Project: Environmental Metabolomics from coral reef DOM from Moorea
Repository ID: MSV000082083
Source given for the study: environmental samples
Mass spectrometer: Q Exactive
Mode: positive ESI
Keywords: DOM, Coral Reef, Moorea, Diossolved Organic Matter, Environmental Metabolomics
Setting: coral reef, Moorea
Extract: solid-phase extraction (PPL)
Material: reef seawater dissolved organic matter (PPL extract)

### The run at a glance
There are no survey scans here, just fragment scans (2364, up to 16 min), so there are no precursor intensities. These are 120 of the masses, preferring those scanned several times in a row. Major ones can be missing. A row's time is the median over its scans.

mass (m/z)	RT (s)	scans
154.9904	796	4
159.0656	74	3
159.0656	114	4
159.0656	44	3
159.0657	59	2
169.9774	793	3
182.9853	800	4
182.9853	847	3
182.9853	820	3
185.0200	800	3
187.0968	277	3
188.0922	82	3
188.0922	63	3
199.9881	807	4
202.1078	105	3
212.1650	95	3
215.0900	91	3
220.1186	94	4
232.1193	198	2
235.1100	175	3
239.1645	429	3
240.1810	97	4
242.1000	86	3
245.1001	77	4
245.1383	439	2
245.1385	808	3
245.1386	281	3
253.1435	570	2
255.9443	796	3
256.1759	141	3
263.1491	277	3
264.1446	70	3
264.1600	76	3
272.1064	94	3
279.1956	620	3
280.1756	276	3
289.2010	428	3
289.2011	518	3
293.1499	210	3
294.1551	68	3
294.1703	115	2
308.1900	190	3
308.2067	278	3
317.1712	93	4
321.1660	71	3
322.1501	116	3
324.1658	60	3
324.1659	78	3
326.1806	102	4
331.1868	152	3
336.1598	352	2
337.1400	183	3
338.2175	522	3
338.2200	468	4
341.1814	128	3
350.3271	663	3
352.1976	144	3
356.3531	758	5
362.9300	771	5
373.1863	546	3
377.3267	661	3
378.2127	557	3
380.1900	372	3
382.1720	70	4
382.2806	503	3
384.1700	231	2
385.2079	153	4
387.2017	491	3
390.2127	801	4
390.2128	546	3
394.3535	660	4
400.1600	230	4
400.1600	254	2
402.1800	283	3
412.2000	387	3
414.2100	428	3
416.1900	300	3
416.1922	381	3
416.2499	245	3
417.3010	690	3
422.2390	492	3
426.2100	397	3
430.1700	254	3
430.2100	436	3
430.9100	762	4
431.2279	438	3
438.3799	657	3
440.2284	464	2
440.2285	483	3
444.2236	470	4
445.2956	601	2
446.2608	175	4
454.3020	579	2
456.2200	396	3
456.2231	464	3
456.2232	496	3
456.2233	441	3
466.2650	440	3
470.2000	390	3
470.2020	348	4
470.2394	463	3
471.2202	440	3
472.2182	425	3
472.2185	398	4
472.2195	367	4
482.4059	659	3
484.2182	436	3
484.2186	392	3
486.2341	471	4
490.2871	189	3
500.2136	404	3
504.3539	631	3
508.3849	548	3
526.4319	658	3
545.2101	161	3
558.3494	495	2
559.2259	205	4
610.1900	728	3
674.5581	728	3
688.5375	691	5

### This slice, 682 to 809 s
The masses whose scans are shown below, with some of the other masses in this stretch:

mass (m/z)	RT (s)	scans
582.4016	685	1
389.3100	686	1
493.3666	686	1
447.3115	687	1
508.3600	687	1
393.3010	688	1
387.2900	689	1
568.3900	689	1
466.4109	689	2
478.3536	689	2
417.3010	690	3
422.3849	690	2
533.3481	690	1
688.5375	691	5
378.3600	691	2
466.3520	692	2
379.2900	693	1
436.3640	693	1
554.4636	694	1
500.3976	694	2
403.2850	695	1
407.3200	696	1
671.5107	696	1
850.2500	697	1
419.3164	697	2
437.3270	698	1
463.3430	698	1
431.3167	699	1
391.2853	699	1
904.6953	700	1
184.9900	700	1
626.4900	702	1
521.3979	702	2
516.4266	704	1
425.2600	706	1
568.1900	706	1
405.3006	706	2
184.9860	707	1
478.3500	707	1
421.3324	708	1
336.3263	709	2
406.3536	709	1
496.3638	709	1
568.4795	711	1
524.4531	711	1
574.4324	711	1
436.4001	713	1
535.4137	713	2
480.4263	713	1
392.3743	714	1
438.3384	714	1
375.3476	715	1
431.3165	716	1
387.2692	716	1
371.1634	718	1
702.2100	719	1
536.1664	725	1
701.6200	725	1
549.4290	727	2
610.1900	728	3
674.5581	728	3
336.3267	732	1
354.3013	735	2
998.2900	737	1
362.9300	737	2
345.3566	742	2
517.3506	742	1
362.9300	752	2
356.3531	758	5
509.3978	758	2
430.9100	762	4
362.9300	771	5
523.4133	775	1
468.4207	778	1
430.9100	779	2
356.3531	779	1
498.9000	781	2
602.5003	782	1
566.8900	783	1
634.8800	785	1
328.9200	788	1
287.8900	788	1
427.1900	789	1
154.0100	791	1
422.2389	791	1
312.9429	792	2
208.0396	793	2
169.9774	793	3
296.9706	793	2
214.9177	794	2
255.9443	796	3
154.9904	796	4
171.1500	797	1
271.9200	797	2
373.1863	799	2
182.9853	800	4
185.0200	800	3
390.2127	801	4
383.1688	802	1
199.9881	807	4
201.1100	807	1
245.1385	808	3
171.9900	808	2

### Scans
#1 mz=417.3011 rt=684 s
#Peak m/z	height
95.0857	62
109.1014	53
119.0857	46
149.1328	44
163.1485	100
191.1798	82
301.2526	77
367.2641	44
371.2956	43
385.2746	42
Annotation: Ion formula C26H41O4+; adduct and structure open. Estimated probability 1.00.
Peak formulas, by exact mass:
  385.2746 = C25H37O3+ (loss of CH4O)
  371.2956 = C25H39O2+ (loss of CH2O2)
  367.2641 = C25H35O2+
  301.2526 = C21H33O+
  191.1798 = C14H23+
  163.1485 = C12H19+
  149.1328 = C11H17+
  119.0857 = C9H11+
  109.1014 = C8H13+
  95.0857 = C7H11+

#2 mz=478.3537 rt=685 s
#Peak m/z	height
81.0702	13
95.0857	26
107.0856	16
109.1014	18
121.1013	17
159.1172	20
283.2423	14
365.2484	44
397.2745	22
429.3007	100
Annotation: Ion formula C28H48NO5+; adduct and structure open. Estimated probability 1.00.
Peak formulas, by exact mass:
  429.3007 = C27H41O4+
  397.2745 = C26H37O3+
  365.2484 = C25H33O2+
  283.2423 = C21H31+
  159.1172 = C12H15+
  121.1013 = C9H13+
  109.1014 = C8H13+
  107.0856 = C8H11+
  95.0857 = C7H11+
  81.0702 = C6H9+

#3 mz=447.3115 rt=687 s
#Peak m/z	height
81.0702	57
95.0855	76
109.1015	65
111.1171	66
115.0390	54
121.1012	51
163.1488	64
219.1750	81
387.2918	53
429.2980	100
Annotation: By mass alone: 163.1488 C12H19+, 121.1012 C9H13+, 115.0390 C5H7O3+, 111.1171 C8H15+, 109.1015 C8H13+, 95.0855 C7H11+, 81.0702 C6H9+.

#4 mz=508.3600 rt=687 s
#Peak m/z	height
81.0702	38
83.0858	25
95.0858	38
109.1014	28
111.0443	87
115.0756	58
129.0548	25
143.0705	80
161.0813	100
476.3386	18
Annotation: By mass alone: 161.0813 C7H13O4+, 143.0705 C7H11O3+, 129.0548 C6H9O3+, 115.0756 C6H11O2+, 111.0443 C6H7O2+, 109.1014 C8H13+, 95.0858 C7H11+, 83.0858 C6H11+, 81.0702 C6H9+. Formula candidates: C24H50N3O8+ 0.17.

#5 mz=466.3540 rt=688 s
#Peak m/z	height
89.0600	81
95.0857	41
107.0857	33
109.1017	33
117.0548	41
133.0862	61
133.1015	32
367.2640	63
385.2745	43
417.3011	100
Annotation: Ion C27H48NO5+, likely [M+NH4]+ of C27H44O5; structure open. Estimated probability 0.97.
Peak formulas, by exact mass:
  417.3011 = C26H41O4+
  385.2745 = C25H37O3+
  367.2640 = C25H35O2+
  133.1015 = C10H13+
  117.0548 = C5H9O3+
  109.1017 = C8H13+
  107.0857 = C8H11+
  95.0857 = C7H11+

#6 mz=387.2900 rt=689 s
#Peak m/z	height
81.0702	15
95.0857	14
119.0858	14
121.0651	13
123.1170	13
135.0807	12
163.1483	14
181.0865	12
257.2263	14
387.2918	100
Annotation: Ion formula C25H39O3+; adduct and structure open. Estimated probability 0.98.
Peak formulas, by exact mass:
  387.2918 = precursor
  257.2263 = C19H29+
  181.0865 = C10H13O3+
  163.1483 = C12H19+
  135.0807 = C9H11O+
  123.1170 = C9H15+
  121.0651 = C8H9O+
  119.0858 = C9H11+
  95.0857 = C7H11+
  81.0702 = C6H9+

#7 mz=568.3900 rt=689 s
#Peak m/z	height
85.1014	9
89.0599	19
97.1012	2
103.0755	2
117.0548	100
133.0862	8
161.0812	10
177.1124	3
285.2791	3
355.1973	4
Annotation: By mass alone: 161.0812 C7H13O4+, 133.0862 C6H13O3+, 117.0548 C5H9O3+, 89.0599 C4H9O2+, 85.1014 C6H13+. Commonly read as 89.0599 (polyethylene glycol unit), though other structures fit.

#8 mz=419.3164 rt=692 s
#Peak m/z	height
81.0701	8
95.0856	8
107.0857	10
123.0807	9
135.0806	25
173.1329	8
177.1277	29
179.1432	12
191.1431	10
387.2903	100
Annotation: Ion formula C26H43O4+; adduct and structure open. Estimated probability 1.00.
Peak formulas, by exact mass:
  387.2903 = C25H39O3+ (loss of CH4O)
  191.1431 = C13H19O+
  179.1432 = C12H19O+
  177.1277 = C12H17O+
  173.1329 = C13H17+
  135.0806 = C9H11O+
  123.0807 = C8H11O+
  107.0857 = C8H11+
  95.0856 = C7H11+
  81.0701 = C6H9+

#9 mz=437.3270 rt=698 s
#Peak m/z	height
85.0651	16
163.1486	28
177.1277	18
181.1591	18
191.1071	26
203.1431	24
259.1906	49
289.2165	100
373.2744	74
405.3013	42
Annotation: Ion C26H45O5+, likely [M+H]+ of C26H44O5; structure open. Estimated probability 0.85.
Peak formulas, by exact mass:
  405.3013 = C25H41O4+ (loss of CH4O)
  373.2744 = C24H37O3+
  289.2165 = C19H29O2+
  259.1906 = C14H27O4+
  203.1431 = C14H19O+
  191.1071 = C12H15O2+
  181.1591 = C12H21O+
  177.1277 = C12H17O+
  163.1486 = C12H19+
  85.0651 = C5H9O+

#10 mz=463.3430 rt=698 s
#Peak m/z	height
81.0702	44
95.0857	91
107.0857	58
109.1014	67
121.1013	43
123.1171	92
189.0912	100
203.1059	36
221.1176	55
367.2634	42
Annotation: Best ion formula, uncertain: C28H47O5+. Estimated probability 0.71.
Peak formulas, by exact mass:
  367.2634 = C25H35O2+
  221.1176 = C13H17O3+
  189.0912 = C12H13O2+
  123.1171 = C9H15+
  121.1013 = C9H13+
  109.1014 = C8H13+
  107.0857 = C8H11+
  95.0857 = C7H11+
  81.0702 = C6H9+

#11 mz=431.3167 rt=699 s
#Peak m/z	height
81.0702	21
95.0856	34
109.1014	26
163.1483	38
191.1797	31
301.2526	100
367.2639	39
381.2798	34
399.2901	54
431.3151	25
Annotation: Best ion formula, uncertain: C27H43O4+. Estimated probability 0.89.
Peak formulas, by exact mass:
  431.3151 = precursor
  399.2901 = C26H39O3+ (loss of CH4O)
  381.2798 = C26H37O2+
  367.2639 = C25H35O2+
  301.2526 = C21H33O+
  191.1797 = C14H23+
  163.1483 = C12H19+
  109.1014 = C8H13+
  95.0856 = C7H11+
  81.0702 = C6H9+

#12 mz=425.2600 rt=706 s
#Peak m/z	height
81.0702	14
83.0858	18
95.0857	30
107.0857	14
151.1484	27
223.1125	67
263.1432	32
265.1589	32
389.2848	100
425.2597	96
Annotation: By mass alone: 151.1484 C11H19+, 107.0857 C8H11+, 95.0857 C7H11+, 83.0858 C6H11+, 81.0702 C6H9+.

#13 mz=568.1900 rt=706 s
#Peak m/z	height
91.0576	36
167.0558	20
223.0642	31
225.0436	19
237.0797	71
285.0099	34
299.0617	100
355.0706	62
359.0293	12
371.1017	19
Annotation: Likely siloxane background ion. Estimated probability 0.95.

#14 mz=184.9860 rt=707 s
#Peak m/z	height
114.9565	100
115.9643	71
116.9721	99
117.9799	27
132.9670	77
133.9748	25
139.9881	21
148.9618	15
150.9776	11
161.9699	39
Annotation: Likely inorganic or metal-containing ion. Estimated probability 0.80.

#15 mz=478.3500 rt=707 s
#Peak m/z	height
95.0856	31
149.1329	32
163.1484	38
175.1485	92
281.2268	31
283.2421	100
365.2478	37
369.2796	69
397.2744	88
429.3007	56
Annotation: By mass alone: 163.1484 C12H19+, 149.1329 C11H17+, 95.0856 C7H11+.

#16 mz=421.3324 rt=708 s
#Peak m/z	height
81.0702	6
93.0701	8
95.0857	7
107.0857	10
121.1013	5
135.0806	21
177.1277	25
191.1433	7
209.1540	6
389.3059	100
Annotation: Ion C26H45O4+, likely [M+H]+ of C26H44O4; structure open. Estimated probability 0.71.
Peak formulas, by exact mass:
  389.3059 = C25H41O3+ (loss of CH4O)
  209.1540 = C13H21O2+
  191.1433 = C13H19O+
  177.1277 = C12H17O+
  135.0806 = C9H11O+
  121.1013 = C9H13+
  107.0857 = C8H11+
  95.0857 = C7H11+
  93.0701 = C7H9+
  81.0702 = C6H9+

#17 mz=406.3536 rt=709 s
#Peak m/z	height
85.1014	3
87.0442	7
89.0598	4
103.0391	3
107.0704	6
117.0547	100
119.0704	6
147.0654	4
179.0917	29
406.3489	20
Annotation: Best ion formula, uncertain: C22H48NO5+. Estimated probability 0.82.
Peak formulas, by exact mass:
  406.3489 = precursor
  179.0917 = C7H15O5+
  119.0704 = C5H11O3+
  117.0547 = C5H9O3+
  107.0704 = C4H11O3+
  87.0442 = C4H7O2+

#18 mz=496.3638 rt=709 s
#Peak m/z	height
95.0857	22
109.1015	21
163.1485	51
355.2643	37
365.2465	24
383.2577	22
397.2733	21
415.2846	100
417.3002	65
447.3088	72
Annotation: Best ion formula, uncertain: C28H50NO6+. Estimated probability 0.81.
Peak formulas, by exact mass:
  417.3002 = C26H41O4+
  415.2846 = C26H39O4+
  397.2733 = C26H37O3+
  383.2577 = C25H35O3+
  163.1485 = C12H19+
  109.1015 = C8H13+
  95.0857 = C7H11+
Chance of each structure for C28H46O6 [M+NH4]+:
  C=CC(C)(CCC1C(=C)CCC2C(C)(C)CCCC12C)OC1OC(C)C(O)C(O)C1OC(C)=O 0.10
  CCCCCCCCC=CC=C(C)C1OC(=O)CC(O)CCC(C)(O)C(OC(C)=O)C=CC1C 0.06
  C=CC(C)(CCC1C(C)=CCC2C(C)(C)CCCC12C)OC1OC(C)C(OC(C)=O)C(O)C1O 0.06
  not listed 0.78

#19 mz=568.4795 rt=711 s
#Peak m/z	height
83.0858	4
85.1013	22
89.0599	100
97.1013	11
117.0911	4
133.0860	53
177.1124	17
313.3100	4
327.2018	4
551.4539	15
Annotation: [M+NH4]+ of C30H62O8; a weak lead is CCCCCCCCCCCCCCCCOCCOCCOCCOCCOCCOCCOCCO or something close to it. Estimated probability 0.69. Class: Organooxygen compounds.
Peak formulas, by exact mass:
  551.4539 = C30H63O8+ (loss of NH3)
  117.0911 = C6H13O2+
  97.1013 = C7H13+
  85.1013 = C6H13+
  83.0858 = C6H11+

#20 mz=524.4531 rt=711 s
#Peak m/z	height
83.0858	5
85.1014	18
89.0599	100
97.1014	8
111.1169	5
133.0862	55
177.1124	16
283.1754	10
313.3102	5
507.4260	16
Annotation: [M+NH4]+ of C28H58O7; a weak lead is CCCCCCCCCCCCCCCCOCCOCCOCCOCCOCCOCCO or something close to it. Estimated probability 0.57. Class: Organooxygen compounds.
Peak formulas, by exact mass:
  507.4260 = C28H59O7+ (loss of NH3)
  283.1754 = C12H27O7+
  111.1169 = C8H15+
  97.1014 = C7H13+
  85.1014 = C6H13+
  83.0858 = C6H11+

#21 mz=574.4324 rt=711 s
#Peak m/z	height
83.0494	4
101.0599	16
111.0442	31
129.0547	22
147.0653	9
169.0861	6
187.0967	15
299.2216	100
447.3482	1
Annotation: Ion C31H60NO8+, likely [M+NH4]+ of C31H56O8; structure open. Estimated probability 0.94.
Peak formulas, by exact mass:
  299.2216 = C17H31O4+
  187.0967 = C9H15O4+
  169.0861 = C9H13O3+
  147.0653 = C6H11O4+
  129.0547 = C6H9O3+
  111.0442 = C6H7O2+
  101.0599 = C5H9O2+

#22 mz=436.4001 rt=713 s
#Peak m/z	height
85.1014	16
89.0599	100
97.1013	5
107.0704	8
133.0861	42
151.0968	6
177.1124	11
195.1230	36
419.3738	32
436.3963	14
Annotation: [M+NH4]+ of C24H50O5; probably 2-[2-[2-(2-hexadecoxyethoxy)ethoxy]ethoxy]ethanol, CCCCCCCCCCCCCCCCOCCOCCOCCOCCO or a near isomer. Estimated probability 0.73. Class: Organooxygen compounds.
Peak formulas, by exact mass:
  436.3963 = precursor
  419.3738 = C24H51O5+ (loss of NH3)
  195.1230 = C8H19O5+
  151.0968 = C6H15O4+
  107.0704 = C4H11O3+
  97.1013 = C7H13+
  85.1014 = C6H13+

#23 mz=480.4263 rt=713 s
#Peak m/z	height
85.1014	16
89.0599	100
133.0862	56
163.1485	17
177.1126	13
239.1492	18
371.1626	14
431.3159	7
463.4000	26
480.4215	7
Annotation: [M+NH4]+ of C26H54O6; a weak lead is 2-[2-[2-[2-(2-hexadecoxyethoxy)ethoxy]ethoxy]ethoxy]ethanol, CCCCCCCCCCCCCCCCOCCOCCOCCOCCOCCO or something close to it. Estimated probability 0.68. Class: Organooxygen compounds.
Peak formulas, by exact mass:
  480.4215 = precursor
  463.4000 = C26H55O6+ (loss of NH3)
  239.1492 = C10H23O6+
  163.1485 = C12H19+
  85.1014 = C6H13+

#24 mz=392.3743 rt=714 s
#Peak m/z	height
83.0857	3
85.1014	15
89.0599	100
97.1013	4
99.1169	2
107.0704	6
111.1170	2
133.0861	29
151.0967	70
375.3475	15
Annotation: [M+NH4]+ of C22H46O4; probably 2-[2-(2-hexadecoxyethoxy)ethoxy]ethanol, CCCCCCCCCCCCCCCCOCCOCCOCCO or a near isomer. Estimated probability 0.71. Class: Organooxygen compounds.
Peak formulas, by exact mass:
  375.3475 = C22H47O4+ (loss of NH3)
  151.0967 = C6H15O4+
  107.0704 = C4H11O3+
  97.1013 = C7H13+
  85.1014 = C6H13+

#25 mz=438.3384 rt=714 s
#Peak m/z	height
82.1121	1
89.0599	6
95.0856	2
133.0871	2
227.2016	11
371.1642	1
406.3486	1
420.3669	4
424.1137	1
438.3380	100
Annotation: By mass alone: 95.0856 C7H11+, 89.0599 C4H9O2+. Commonly read as 89.0599 (polyethylene glycol unit), though other structures fit.

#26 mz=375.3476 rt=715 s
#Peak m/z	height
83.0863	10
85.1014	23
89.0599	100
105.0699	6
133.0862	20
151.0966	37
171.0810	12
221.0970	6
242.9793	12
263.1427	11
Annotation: Appears at about the same time as scan 24, and together they fit one molecule, C22H46O4, as [M+NH4]+ there and [M+H]+ here. [M+H]+ of C22H46O4; a weak lead is 2-[2-(2-hexadecoxyethoxy)ethoxy]ethanol, CCCCCCCCCCCCCCCCOCCOCCOCCO or something close to it. Estimated probability 0.69. Class: Organooxygen compounds.
Peak formulas, by exact mass:
  151.0966 = C6H15O4+
  105.0699 = C8H9+
  85.1014 = C6H13+
  83.0863 = C6H11+

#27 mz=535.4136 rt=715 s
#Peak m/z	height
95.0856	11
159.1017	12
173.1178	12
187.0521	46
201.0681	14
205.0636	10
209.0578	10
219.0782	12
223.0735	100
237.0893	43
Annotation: By mass alone: 173.1178 C9H17O3+, 159.1017 C8H15O3+, 95.0856 C7H11+. Formula candidates: C29H60O6P+ 0.29.

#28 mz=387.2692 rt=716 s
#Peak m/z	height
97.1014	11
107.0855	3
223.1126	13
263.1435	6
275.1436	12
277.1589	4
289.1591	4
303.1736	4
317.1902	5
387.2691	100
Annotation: Formula candidates: C28H35O+ 0.76. Assuming C28H35O+: fragments: 317.1902 C23H25O+, 289.1591 C21H21O+, 277.1589 C20H21O+, 275.1436 C20H19O+, 263.1435 C19H19O+, 223.1126 C16H15O+, 107.0855 C8H11+, 97.1014 C7H13+.

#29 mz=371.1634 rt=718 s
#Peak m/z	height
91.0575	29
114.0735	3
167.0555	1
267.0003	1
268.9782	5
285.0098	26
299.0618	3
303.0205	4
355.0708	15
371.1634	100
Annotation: Likely siloxane background ion. Estimated probability 0.95.

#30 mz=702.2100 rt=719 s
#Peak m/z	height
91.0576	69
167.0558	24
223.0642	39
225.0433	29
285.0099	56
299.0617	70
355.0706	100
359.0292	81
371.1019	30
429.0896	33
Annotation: Likely siloxane background ion. Estimated probability 0.95.

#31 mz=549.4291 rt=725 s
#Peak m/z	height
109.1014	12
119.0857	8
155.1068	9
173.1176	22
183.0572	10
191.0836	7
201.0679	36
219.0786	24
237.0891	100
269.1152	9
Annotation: By mass alone: 173.1176 C9H17O3+, 155.1068 C9H15O2+, 119.0857 C9H11+, 109.1014 C8H13+. Formula candidates: C30H62O6P+ 0.49; C35H58NaO3+ 0.12.

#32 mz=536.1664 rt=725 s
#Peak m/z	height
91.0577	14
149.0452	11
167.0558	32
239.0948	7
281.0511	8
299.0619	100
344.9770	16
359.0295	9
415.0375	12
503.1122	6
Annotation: Likely siloxane background ion. Estimated probability 0.95.

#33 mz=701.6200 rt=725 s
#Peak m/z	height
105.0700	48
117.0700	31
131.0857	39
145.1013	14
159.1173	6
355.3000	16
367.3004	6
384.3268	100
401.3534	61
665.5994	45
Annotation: [M+H]+ of C44H80N2O4; a weak lead is CCCCCCC(O)CCCCCCCCCCC(=O)NCc1cccc(CNC(=O)CCCCCCCCCCC(O)CCCCCC)c1 or something close to it. Estimated probability 0.53. Class: Fatty Acyls.
Peak formulas, by exact mass:
  665.5994 = C44H77N2O2+ (loss of 2 H2O)
  401.3534 = C26H45N2O+
  384.3268 = C26H42NO+
  367.3004 = C26H39O+
  355.3000 = C25H39O+
  159.1173 = C12H15+
  145.1013 = C11H13+
  131.0857 = C10H11+
  117.0700 = C9H9+
  105.0700 = C8H9+

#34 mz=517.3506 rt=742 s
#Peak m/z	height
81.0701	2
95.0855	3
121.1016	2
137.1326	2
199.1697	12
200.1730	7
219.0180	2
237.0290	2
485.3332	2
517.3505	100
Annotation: Ion formula C29H50NaO6+; adduct and structure open. This ion alone may not settle the call. Estimated probability 0.91.
Peak formulas, by exact mass:
  517.3505 = precursor
  199.1697 = C12H23O2+
  137.1326 = C10H17+
  121.1016 = C9H13+
  95.0855 = C7H11+
  81.0701 = C6H9+

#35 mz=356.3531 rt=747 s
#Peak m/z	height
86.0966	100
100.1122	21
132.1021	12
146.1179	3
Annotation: Ion C22H46NO2+, likely [M+H]+ of C22H45NO2; structure open. Estimated probability 0.99. Class: Carboxylic acids and derivatives.
Peak formulas, by exact mass:
  132.1021 = C6H14NO2+
  100.1122 = C6H14N+
  86.0966 = C5H12N+

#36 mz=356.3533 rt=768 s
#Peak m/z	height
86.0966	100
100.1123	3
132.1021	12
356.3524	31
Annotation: Ion C22H46NO2+, likely [M+H]+ of C22H45NO2; structure open. Estimated probability 0.99. Class: Carboxylic acids and derivatives.
Peak formulas, by exact mass:
  356.3524 = precursor
  132.1021 = C6H14NO2+
  86.0966 = C5H12N+

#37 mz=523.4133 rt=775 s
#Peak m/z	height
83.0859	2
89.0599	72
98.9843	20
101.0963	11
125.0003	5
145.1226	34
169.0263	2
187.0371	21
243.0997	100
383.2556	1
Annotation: Formula candidates: C28H60O6P+ 0.77; C33H56NaO3+ 0.18. Top candidate: [M+H]+ of C28H59O6P. Assuming C28H60O6P+: assigned product ions: 243.0997 C8H20O6P+, 187.0371 C4H12O6P+, 145.1226 C8H17O2+, 125.0003 C2H6O4P+, 101.0963 C6H13O+, 98.9843 H4O4P+.

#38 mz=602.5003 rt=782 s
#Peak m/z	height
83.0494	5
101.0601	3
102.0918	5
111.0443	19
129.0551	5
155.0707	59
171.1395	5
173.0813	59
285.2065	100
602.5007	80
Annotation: Precursor ion composition C34H68NO7+; no structure assigned.
Peak formulas, by exact mass:
  602.5007 = precursor
  285.2065 = C16H29O4+
  173.0813 = C8H13O4+
  155.0707 = C8H11O3+
  129.0551 = C6H9O3+
  111.0443 = C6H7O2+
  83.0494 = C5H7O+

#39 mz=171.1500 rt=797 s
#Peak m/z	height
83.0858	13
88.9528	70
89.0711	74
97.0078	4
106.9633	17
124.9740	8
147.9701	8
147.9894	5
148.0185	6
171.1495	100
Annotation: Ion C9H19N2O+, likely [M+H]+ of C9H18N2O; structure open.

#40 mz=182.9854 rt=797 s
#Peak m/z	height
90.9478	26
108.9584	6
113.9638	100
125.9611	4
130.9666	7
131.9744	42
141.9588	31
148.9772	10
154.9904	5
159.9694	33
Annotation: Likely iron adduct ion: FeC5H7N2O2+. Estimated probability 0.91.

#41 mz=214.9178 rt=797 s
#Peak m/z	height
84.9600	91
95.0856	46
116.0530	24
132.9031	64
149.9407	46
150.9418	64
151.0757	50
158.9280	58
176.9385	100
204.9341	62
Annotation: Likely inorganic or metal-containing ion. Estimated probability 0.80.

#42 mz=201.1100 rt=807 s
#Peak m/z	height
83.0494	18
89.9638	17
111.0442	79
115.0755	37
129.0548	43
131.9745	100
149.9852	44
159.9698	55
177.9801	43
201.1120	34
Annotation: Ion C10H17O4+, likely [M+H]+ of C10H16O4; structure open. Some main peaks are unassigned, so the spectrum may be mixed.

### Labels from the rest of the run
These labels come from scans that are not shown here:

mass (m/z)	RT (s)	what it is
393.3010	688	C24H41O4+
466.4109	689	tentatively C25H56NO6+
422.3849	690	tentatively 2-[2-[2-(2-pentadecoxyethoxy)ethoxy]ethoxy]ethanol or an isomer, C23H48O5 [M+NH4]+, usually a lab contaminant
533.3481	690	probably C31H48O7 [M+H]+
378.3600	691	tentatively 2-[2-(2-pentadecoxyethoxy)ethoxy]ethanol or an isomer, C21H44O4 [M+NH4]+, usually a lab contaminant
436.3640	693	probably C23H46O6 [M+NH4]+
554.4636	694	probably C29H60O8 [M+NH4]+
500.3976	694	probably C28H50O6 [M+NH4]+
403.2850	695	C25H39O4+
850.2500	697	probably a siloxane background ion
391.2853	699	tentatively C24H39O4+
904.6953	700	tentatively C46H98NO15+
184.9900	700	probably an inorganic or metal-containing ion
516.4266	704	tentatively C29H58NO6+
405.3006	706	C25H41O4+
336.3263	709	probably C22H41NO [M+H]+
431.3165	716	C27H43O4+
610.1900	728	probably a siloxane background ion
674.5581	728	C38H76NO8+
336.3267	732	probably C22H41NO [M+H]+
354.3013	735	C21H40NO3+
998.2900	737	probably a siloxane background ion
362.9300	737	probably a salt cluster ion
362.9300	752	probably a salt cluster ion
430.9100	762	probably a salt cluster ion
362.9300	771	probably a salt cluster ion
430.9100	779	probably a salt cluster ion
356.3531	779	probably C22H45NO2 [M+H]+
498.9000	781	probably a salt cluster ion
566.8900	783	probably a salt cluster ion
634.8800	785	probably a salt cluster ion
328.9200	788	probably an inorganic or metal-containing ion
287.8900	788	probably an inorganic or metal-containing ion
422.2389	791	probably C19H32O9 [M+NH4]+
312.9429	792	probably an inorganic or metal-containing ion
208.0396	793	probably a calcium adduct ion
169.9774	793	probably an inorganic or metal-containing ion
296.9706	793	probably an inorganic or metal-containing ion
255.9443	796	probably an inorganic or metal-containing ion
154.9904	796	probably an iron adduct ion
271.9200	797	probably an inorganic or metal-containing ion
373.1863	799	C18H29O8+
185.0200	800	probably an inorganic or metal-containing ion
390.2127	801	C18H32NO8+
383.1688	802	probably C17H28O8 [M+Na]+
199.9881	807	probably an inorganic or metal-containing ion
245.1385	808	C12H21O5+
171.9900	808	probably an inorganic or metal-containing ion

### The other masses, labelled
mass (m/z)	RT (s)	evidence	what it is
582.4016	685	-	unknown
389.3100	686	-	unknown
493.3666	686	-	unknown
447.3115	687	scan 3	unknown
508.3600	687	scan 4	unknown
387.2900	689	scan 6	C25H39O3+
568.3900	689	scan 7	unknown
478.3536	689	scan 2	C28H48NO5+
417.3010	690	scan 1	C26H41O4+
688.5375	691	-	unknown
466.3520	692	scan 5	probably C27H44O5 [M+NH4]+
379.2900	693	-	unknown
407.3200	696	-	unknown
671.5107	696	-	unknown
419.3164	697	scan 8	C26H43O4+
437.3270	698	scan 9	probably C26H44O5 [M+H]+
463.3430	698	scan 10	tentatively C28H47O5+
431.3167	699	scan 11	tentatively C27H43O4+
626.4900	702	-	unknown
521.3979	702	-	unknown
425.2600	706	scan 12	unknown
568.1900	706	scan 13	probably a siloxane background ion
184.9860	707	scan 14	probably an inorganic or metal-containing ion
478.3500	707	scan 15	unknown
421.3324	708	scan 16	probably C26H44O4 [M+H]+
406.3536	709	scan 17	tentatively C22H48NO5+
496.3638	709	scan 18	tentatively C28H50NO6+
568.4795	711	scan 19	tentatively CCCCCCCCCCCCCCCCOCCOCCOCCOCCOCCOCCOCCO or an isomer, C30H62O8 [M+NH4]+, usually a lab contaminant
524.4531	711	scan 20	tentatively CCCCCCCCCCCCCCCCOCCOCCOCCOCCOCCOCCO or an isomer, C28H58O7 [M+NH4]+, usually a lab contaminant
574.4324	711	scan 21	probably C31H56O8 [M+NH4]+
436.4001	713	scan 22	likely 2-[2-[2-(2-hexadecoxyethoxy)ethoxy]ethoxy]ethanol or an isomer, C24H50O5 [M+NH4]+, usually a lab contaminant
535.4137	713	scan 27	unknown
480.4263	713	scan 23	tentatively 2-[2-[2-[2-(2-hexadecoxyethoxy)ethoxy]ethoxy]ethoxy]ethanol or an isomer, C26H54O6 [M+NH4]+, usually a lab contaminant
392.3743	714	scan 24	likely 2-[2-(2-hexadecoxyethoxy)ethoxy]ethanol or an isomer, C22H46O4 [M+NH4]+, usually a lab contaminant
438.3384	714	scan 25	unknown
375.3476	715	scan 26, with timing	probably [M+H]+ of the molecule that gives 392.3743 (likely 2-[2-(2-hexadecoxyethoxy)ethoxy]ethanol or an isomer), usually a lab contaminant
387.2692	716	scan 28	unknown
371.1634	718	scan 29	probably a siloxane background ion
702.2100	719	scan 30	probably a siloxane background ion
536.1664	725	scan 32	probably a siloxane background ion
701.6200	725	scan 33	tentatively CCCCCCC(O)CCCCCCCCCCC(=O)NCc1cccc(CNC(=O)CCCCCCCCCCC(O)CCCCCC)c1 or an isomer, C44H80N2O4 [M+H]+, usually a lab contaminant
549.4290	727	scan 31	unknown
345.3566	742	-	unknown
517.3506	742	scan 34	probably C29H50NaO6+
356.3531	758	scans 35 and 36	probably C22H45NO2 [M+H]+
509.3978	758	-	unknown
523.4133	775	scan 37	unknown
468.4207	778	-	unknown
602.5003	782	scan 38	C34H68NO7+
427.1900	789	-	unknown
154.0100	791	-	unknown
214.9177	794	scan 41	probably an inorganic or metal-containing ion
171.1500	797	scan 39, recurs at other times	probably C9H18N2O [M+H]+ (perhaps background, or a peak's tail)
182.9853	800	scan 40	probably an iron adduct ion
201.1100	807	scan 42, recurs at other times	probably C10H16O4 [M+H]+ (the spectrum may be mixed) (perhaps background, or a peak's tail)

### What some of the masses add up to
- At 714 s, 2 masses probably come from one molecule, likely 2-[2-(2-hexadecoxyethoxy)ethoxy]ethanol or an isomer (C22H46O4), usually a lab contaminant: 392.3743 [M+NH4]+ and 375.3476 [M+H]+.